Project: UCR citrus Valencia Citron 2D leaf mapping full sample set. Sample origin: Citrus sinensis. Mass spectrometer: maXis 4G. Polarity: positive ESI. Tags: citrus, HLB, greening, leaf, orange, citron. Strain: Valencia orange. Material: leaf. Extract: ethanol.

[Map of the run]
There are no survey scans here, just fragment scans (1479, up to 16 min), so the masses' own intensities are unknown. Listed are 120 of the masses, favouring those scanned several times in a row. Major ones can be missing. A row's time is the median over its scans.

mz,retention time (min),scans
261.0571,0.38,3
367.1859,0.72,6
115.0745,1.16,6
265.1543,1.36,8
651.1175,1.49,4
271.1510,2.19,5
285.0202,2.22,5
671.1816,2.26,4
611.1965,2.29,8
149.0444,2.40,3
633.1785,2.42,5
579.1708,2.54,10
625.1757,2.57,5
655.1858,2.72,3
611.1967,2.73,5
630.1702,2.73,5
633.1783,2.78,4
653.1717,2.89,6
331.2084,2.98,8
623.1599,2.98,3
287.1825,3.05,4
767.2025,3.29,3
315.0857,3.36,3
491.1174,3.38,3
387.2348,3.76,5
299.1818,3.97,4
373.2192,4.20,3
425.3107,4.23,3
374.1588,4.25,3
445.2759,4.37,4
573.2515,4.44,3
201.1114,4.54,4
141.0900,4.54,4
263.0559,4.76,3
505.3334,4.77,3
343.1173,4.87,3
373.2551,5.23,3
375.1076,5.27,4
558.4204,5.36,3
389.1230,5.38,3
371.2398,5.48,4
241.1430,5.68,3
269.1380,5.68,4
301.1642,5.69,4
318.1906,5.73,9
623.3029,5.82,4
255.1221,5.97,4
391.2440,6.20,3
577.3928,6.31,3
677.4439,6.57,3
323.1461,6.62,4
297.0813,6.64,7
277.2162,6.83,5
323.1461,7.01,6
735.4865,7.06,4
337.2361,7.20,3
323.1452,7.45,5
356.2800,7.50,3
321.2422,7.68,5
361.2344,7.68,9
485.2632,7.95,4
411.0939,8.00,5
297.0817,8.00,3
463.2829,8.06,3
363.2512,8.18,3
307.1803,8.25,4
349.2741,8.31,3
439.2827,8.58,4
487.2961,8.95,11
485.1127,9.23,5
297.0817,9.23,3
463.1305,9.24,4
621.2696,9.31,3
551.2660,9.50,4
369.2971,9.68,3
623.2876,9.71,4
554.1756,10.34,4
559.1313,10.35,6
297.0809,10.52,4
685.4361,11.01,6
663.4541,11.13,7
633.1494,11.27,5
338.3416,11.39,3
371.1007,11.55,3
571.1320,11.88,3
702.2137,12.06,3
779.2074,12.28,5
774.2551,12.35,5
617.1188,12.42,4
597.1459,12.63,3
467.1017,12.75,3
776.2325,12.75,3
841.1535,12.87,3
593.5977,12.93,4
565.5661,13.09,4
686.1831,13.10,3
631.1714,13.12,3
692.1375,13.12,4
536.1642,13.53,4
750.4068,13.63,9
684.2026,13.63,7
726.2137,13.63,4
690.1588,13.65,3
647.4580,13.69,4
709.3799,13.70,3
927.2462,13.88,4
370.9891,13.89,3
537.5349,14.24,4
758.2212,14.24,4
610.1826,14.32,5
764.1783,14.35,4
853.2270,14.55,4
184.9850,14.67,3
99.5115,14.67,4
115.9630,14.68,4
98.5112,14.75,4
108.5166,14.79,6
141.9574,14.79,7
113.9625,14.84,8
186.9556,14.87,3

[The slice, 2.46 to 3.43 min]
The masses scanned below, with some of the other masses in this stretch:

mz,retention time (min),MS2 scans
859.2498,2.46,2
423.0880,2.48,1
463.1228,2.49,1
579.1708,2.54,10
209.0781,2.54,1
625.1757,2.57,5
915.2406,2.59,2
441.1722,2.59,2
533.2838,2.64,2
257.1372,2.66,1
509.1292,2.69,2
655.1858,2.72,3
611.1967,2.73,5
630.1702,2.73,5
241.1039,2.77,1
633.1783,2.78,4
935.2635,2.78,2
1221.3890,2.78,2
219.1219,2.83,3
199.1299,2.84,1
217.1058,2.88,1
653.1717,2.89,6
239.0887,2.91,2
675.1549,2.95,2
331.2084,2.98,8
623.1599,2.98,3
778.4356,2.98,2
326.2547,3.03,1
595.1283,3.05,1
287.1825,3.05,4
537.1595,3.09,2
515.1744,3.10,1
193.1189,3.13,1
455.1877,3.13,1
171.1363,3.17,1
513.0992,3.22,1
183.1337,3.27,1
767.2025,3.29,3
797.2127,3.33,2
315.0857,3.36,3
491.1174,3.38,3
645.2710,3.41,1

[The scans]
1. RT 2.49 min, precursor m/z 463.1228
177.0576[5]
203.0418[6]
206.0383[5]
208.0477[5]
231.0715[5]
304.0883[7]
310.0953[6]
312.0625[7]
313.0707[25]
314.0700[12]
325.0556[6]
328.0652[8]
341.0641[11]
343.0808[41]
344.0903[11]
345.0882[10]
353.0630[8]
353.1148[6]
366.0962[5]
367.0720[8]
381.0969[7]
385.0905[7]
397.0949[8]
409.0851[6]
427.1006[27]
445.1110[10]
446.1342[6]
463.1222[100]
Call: Ion formula C22H23O11+; adduct and structure open. Confidence 1.00.
Fragment ions:
463.1222 C22H23O11+ (precursor)
445.1110 C22H21O10+ (H2O lost)
427.1006 C22H19O9+ (2 H2O lost)
385.0905 C20H17O8+ (C2H6O3 lost)
381.0969 C21H17O7+
353.0630 C19H13O7+
343.0808 C18H15O7+
341.0641 C18H13O7+
325.0556 C14H13O9+
313.0707 C17H13O6+
231.0715 C6H15O9+

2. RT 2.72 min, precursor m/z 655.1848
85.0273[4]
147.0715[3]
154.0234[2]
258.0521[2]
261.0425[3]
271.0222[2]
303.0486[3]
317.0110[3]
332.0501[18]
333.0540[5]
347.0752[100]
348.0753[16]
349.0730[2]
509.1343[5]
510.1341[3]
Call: Ion formula C29H35O17+; adduct and structure open. Confidence 1.00. Class: Flavonoids.
Fragment ions:
347.0752 C17H15O8+

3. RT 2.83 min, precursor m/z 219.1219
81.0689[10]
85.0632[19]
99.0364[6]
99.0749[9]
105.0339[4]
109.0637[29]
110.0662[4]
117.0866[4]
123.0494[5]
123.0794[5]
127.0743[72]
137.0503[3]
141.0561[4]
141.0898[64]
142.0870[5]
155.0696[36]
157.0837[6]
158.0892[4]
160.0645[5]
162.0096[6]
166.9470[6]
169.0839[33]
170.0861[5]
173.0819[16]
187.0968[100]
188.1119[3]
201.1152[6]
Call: Likely formula C10H18O5 ([M+H]+, ion C10H19O5+). Confidence 0.96.
Fragment ions:
187.0968 C9H15O4+ (CH4O lost)
155.0696 C8H11O3+
141.0898 C8H13O2+ (C2H6O3 lost)
127.0743 C7H11O2+ (C3H8O3 lost)
123.0794 C8H11O+
109.0637 C7H9O+
85.0632 C5H9O+
81.0689 C6H9+

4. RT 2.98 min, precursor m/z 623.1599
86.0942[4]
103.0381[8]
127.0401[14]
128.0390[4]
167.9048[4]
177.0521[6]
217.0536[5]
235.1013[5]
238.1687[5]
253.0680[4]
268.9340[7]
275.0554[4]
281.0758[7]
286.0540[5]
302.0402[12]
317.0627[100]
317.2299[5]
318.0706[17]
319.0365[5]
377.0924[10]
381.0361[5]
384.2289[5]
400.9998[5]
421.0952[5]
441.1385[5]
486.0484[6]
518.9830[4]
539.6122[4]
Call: [M+H]+ of C28H30O16; a weak lead is COc1cc(-c2oc3cc(O)cc(O)c3c(=O)c2OC2OC(COC(=O)CC(C)(O)CC(=O)O)C(O)C(O)C2O)ccc1O or something close to it. Confidence 0.51.
Possible structures for C28H30O16 [M+H]+ (probability):
COc1cc(-c2oc3cc(O)cc(O)c3c(=O)c2OC2OC(COC(=O)CC(C)(O)CC(=O)O)C(O)C(O)C2O)ccc1O, p=0.28
something else, p=0.72
Fragment ions:
441.1385 C20H25O11+
421.0952 C16H21O13+
400.9998 C14H9O14+
377.0924 C11H21O14+
317.0627 C16H13O7+
275.0554 C14H11O6+
217.0536 C5H13O9+
103.0381 C4H7O3+

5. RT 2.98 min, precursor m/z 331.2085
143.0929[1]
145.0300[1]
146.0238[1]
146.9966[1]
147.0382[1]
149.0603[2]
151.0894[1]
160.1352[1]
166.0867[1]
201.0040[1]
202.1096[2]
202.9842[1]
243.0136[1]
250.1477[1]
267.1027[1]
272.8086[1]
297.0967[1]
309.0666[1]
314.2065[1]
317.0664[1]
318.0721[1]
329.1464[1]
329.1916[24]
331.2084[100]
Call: Best ion formula, uncertain: C15H32NaO6+. This ion alone may not settle the call.

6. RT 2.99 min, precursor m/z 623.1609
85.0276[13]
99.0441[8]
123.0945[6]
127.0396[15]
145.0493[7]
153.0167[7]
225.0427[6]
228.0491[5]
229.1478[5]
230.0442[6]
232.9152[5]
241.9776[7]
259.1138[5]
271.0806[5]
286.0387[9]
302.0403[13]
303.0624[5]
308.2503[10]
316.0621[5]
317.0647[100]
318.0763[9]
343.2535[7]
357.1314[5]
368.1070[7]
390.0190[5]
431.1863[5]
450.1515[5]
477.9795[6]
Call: [M+H]+ of C28H30O16; a weak lead is COc1cc(-c2oc3cc(O)cc(O)c3c(=O)c2OC2OC(COC(=O)CC(C)(O)CC(=O)O)C(O)C(O)C2O)ccc1O or something close to it. Confidence 0.51.
Possible structures for C28H30O16 [M+H]+ (probability):
COc1cc(-c2oc3cc(O)cc(O)c3c(=O)c2OC2OC(COC(=O)CC(C)(O)CC(=O)O)C(O)C(O)C2O)ccc1O, p=0.28
something else, p=0.72
Fragment ions:
357.1314 C20H21O6+
317.0647 C16H13O7+
303.0624 C19H11O4+
271.0806 C12H15O7+
153.0167 C7H5O4+
145.0493 C6H9O4+
127.0396 C6H7O3+
99.0441 C5H7O2+
85.0276 C4H5O2+

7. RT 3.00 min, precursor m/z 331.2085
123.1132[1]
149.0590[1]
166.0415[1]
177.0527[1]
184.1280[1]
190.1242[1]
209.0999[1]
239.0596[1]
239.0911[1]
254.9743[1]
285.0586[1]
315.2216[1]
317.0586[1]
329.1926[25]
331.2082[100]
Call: Ion formula C15H32NaO6+; adduct and structure open. This ion alone may not settle the call.

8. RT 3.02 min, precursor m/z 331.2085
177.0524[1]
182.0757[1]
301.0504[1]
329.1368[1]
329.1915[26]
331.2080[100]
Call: Ion formula C15H32NaO6+; adduct and structure open. This ion alone may not settle the call.

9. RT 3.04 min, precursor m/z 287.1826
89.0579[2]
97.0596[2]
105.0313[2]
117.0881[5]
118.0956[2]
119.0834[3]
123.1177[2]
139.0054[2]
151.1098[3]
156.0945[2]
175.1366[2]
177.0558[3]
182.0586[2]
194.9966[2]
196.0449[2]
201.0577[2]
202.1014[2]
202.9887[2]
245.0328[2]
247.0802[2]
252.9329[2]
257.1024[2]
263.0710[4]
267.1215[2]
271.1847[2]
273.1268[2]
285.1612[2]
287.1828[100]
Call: Ion formula C13H28NaO5+; adduct and structure open. This ion alone may not settle the call.

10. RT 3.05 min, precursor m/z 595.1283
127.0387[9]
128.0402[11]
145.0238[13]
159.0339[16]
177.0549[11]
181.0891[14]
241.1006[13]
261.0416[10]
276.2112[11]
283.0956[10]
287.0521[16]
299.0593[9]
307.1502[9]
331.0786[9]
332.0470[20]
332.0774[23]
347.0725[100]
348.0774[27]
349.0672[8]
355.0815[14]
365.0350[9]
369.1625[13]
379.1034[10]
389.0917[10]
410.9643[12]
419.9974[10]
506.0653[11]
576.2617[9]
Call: Best ion formula, uncertain: C26H27O16+. Confidence 0.88.
Fragment ions:
379.1034 C18H19O9+
365.0350 C12H13O13+
355.0815 C19H15O7+
349.0672 C20H13O6+
347.0725 C17H15O8+
331.0786 C17H15O7+
299.0593 C9H15O11+
287.0521 C15H11O6+
283.0956 C17H15O4+
241.1006 C19H13+
177.0549 C10H9O3+
127.0387 C6H7O3+

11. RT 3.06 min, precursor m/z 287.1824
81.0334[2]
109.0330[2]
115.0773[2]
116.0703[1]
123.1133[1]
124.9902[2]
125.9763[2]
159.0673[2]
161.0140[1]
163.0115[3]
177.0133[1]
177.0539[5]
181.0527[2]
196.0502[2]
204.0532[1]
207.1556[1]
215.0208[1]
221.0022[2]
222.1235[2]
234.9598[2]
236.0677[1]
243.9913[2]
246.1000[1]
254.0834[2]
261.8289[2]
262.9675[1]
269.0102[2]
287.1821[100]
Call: Ion formula C13H28NaO5+; adduct and structure open. This ion alone may not settle the call.

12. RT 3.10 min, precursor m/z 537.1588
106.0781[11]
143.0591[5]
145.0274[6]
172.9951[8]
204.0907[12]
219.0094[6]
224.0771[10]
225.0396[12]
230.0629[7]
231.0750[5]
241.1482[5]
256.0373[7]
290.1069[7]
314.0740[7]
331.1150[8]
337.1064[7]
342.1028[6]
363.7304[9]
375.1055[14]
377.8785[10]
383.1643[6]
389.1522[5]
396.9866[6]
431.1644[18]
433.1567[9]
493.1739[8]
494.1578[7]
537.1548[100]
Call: Likely formula C23H30O13 ([M+Na]+, ion C23H30NaO13+). This ion alone may not settle the call. Confidence 0.70.
Fragment ions:
537.1548 C23H30NaO13+ (precursor)
431.1644 C21H28NaO8+
225.0396 C10H9O6+
219.0094 C5H8NaO8+
145.0274 C9H5O2+

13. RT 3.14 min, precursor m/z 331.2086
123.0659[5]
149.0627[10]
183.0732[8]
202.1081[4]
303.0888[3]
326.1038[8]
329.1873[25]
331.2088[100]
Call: Ion formula C15H32NaO6+; adduct and structure open. This ion alone may not settle the call.

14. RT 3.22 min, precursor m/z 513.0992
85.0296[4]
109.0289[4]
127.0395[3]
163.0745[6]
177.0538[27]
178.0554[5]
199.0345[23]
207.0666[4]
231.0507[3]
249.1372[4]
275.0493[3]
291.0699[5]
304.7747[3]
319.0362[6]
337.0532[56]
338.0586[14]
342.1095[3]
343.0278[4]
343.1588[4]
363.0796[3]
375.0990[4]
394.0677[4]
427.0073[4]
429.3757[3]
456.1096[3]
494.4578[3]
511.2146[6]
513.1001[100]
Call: Likely formula C23H22O12 ([M+Na]+, ion C23H22NaO12+). Confidence 0.86.
Possible structures for C23H22O12 [M+Na]+ (probability):
O=C(OCC1OC(Oc2ccc(O)c3cccc(O)c23)C(O)C(O)C1O)c1cc(O)c(O)c(O)c1, p=0.08
O=C(OC1C(Oc2ccc(O)c3cccc(O)c23)OC(CO)C(O)C1O)c1cc(O)c(O)c(O)c1 (in silico), p=0.05
O=C(OCC1OC(Oc2cc(O)c3cccc(O)c3c2)C(O)C(O)C1O)c1cc(O)c(O)c(O)c1, p=0.03
something else, p=0.84
Fragment ions:
513.1001 C23H22NaO12+ (precursor)
231.0507 C9H11O7+
199.0345 C10H8NaO3+
177.0538 C10H9O3+
163.0745 C10H11O2+
127.0395 C6H7O3+
109.0289 C6H5O2+

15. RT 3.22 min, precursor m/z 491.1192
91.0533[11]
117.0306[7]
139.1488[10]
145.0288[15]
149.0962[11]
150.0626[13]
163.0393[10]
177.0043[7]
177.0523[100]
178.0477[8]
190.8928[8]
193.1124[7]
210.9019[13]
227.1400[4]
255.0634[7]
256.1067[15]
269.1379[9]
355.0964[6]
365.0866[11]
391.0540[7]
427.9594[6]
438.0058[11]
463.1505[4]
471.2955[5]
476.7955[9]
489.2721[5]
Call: Best ion formula, uncertain: C23H23O12+. A better scan would help confirm this. Much of the strong signal is not assigned to this ion.

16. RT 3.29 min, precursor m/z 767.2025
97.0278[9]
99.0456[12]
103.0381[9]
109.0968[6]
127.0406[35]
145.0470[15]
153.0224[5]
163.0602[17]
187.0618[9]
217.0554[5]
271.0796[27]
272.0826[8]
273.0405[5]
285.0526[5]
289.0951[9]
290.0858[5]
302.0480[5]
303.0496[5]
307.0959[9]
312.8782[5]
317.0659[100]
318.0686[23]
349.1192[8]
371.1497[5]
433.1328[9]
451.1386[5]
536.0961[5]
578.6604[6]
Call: Likely formula C34H38O20 ([M+H]+, ion C34H39O20+). Confidence 0.84.
Possible structures for C34H38O20 [M+H]+ (probability):
COc1cc(-c2oc3cc(O)cc(O)c3c(=O)c2OC2OC(COC(=O)CC(C)(O)CC(=O)O)C(O)C(O)C2OC2OC(C)C(=O)C(O)C2O)ccc1O (in silico), p=0.11
something else, p=0.89
Fragment ions:
451.1386 C25H23O8+
433.1328 C18H25O12+
371.1497 C21H23O6+
349.1192 C25H17O2+
317.0659 C16H13O7+
307.0959 C19H15O4+
303.0496 C15H11O7+
273.0405 C14H9O6+
271.0796 C12H15O7+
217.0554 C5H13O9+
163.0602 C6H11O5+
103.0381 C4H7O3+
97.0278 C5H5O2+

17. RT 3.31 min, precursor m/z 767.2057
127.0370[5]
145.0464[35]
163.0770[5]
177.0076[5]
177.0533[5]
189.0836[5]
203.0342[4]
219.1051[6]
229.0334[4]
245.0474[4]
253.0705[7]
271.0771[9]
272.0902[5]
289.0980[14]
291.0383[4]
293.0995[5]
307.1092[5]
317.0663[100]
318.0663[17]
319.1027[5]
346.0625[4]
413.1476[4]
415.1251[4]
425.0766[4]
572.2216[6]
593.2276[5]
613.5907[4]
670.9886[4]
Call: Best ion formula, uncertain: C34H39O20+. Confidence 0.57.
Fragment ions:
425.0766 C11H21O17+
319.1027 C13H19O9+
317.0663 C16H13O7+
307.1092 C23H15O+
293.0995 C15H17O6+
289.0980 C23H13+
253.0705 C12H13O6+
229.0334 C9H9O7+
203.0342 C11H7O4+
177.0533 C10H9O3+

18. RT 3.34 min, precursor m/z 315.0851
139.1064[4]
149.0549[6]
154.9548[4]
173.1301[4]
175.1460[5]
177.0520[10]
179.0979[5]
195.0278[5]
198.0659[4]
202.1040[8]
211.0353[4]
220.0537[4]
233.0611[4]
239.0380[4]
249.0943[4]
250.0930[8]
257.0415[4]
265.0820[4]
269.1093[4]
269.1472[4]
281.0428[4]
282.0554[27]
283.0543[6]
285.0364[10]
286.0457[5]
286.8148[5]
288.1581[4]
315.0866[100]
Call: Best ion formula, uncertain: C17H15O6+. A better scan would help confirm this.

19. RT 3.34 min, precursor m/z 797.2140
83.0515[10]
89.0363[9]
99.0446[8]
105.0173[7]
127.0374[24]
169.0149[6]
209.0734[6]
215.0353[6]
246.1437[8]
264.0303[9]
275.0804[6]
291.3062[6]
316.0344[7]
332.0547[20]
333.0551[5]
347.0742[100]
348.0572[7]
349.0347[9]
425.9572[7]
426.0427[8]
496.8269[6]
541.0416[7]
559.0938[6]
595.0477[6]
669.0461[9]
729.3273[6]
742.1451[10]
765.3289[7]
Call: Best ion formula, uncertain: C35H41O21+. Confidence 0.75.
Fragment ions:
559.0938 C22H23O17+
541.0416 C21H17O17+
347.0742 C17H15O8+
127.0374 C6H7O3+
105.0173 C3H5O4+
99.0446 C5H7O2+

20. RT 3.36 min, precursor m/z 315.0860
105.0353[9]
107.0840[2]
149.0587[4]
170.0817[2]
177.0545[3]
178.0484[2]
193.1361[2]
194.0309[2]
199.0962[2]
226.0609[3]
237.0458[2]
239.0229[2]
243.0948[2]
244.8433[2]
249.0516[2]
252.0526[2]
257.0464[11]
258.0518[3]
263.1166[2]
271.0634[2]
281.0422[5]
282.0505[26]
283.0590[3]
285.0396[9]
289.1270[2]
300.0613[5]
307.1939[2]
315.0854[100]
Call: Likely formula C17H14O6 ([M+H]+, ion C17H15O6+). Confidence 0.82.
Fragment ions:
315.0854 C17H15O6+ (precursor)
285.0396 C15H9O6+ (C2H6 lost)
283.0590 C16H11O5+ (CH4O lost)
281.0422 C16H9O5+
177.0545 C10H9O3+
149.0587 C9H9O2+

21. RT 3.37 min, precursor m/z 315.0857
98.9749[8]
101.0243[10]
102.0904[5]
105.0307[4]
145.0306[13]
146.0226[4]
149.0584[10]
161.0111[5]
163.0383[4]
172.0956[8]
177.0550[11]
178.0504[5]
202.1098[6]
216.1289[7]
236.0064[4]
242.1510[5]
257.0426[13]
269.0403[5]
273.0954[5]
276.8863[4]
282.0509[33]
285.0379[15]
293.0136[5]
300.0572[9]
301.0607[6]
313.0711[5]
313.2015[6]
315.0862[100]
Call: Likely formula C17H14O6 ([M+H]+, ion C17H15O6+).

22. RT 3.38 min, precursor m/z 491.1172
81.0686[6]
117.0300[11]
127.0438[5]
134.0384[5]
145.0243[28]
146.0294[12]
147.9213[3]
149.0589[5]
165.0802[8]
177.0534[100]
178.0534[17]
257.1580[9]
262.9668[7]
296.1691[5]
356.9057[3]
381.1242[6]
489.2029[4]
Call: Best ion formula, uncertain: C23H23O12+. A better scan would help confirm this. Confidence 0.90.
Fragment ions:
177.0534 C10H9O3+
149.0589 C9H9O2+
81.0686 C6H9+

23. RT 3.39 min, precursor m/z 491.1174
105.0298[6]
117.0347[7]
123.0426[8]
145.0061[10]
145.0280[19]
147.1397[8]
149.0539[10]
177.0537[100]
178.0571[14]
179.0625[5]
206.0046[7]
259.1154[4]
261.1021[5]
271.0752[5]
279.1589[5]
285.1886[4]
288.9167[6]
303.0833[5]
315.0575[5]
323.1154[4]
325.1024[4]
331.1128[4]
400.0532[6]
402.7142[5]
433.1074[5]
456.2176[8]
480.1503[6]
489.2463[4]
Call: Best ion formula, uncertain: C23H23O12+. Confidence 0.64.
Fragment ions:
315.0575 C9H15O12+
303.0833 C16H15O6+
177.0537 C10H9O3+
145.0280 C9H5O2+
123.0426 C7H7O2+

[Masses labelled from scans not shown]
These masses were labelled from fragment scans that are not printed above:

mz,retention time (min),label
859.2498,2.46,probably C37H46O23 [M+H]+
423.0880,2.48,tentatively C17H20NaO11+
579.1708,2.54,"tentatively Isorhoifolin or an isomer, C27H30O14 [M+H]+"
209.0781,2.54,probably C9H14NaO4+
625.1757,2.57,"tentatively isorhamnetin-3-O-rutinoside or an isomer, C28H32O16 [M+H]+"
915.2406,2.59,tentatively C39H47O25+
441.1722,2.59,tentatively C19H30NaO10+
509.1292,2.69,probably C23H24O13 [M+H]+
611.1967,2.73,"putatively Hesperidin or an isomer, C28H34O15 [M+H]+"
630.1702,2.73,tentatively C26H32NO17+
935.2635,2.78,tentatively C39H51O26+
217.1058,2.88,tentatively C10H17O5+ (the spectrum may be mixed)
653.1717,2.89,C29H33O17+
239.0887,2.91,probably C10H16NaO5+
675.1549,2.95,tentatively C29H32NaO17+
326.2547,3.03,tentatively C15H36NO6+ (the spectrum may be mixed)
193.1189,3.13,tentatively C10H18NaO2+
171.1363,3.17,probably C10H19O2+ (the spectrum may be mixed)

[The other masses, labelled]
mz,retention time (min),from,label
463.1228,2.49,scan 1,C22H23O11+
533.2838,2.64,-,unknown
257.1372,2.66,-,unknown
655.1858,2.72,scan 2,C29H35O17+
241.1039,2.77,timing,probably [M+Na]+ of the molecule that gives 219.1219 (C10H18O5)
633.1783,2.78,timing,probably [M+Na]+ of the molecule that gives 611.1967 (putatively Hesperidin or an isomer)
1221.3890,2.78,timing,probably [2M+H]+ of the molecule that gives 611.1967 (putatively Hesperidin or an isomer)
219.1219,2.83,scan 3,probably C10H18O5 [M+H]+
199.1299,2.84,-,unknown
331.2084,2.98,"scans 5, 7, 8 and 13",tentatively C15H32NaO6+
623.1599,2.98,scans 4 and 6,"tentatively COc1cc(-c2oc3cc(O)cc(O)c3c(=O)c2OC2OC(COC(=O)CC(C)(O)CC(=O)O)C(O)C(O)C2O)ccc1O or an isomer, C28H30O16 [M+H]+"
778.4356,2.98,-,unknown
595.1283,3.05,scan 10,tentatively C26H27O16+
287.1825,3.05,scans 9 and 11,probably C13H28NaO5+
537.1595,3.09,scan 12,probably C23H30O13 [M+Na]+
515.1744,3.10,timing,probably [M+H]+ of the molecule that gives 537.1595 (C23H30O13)
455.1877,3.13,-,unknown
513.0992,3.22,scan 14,probably C23H22O12 [M+Na]+
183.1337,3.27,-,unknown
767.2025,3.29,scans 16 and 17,probably C34H38O20 [M+H]+
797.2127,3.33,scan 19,tentatively C35H41O21+
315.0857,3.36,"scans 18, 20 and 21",probably C17H14O6 [M+H]+
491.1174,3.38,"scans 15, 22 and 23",tentatively C23H23O12+ (the spectrum may be mixed)
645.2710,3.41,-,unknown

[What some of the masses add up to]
- At 2.73 min, 3 masses probably come from one molecule, putatively Hesperidin or an isomer (C28H34O15): 611.1967 [M+H]+, 633.1783 [M+Na]+ and 1221.3890 [2M+H]+.
- At 2.83 min, 2 masses probably come from one molecule, C10H18O5: 219.1219 [M+H]+ and 241.1039 [M+Na]+.
- At 3.09 min, 2 masses probably come from one molecule, C23H30O13: 537.1595 [M+Na]+ and 515.1744 [M+H]+.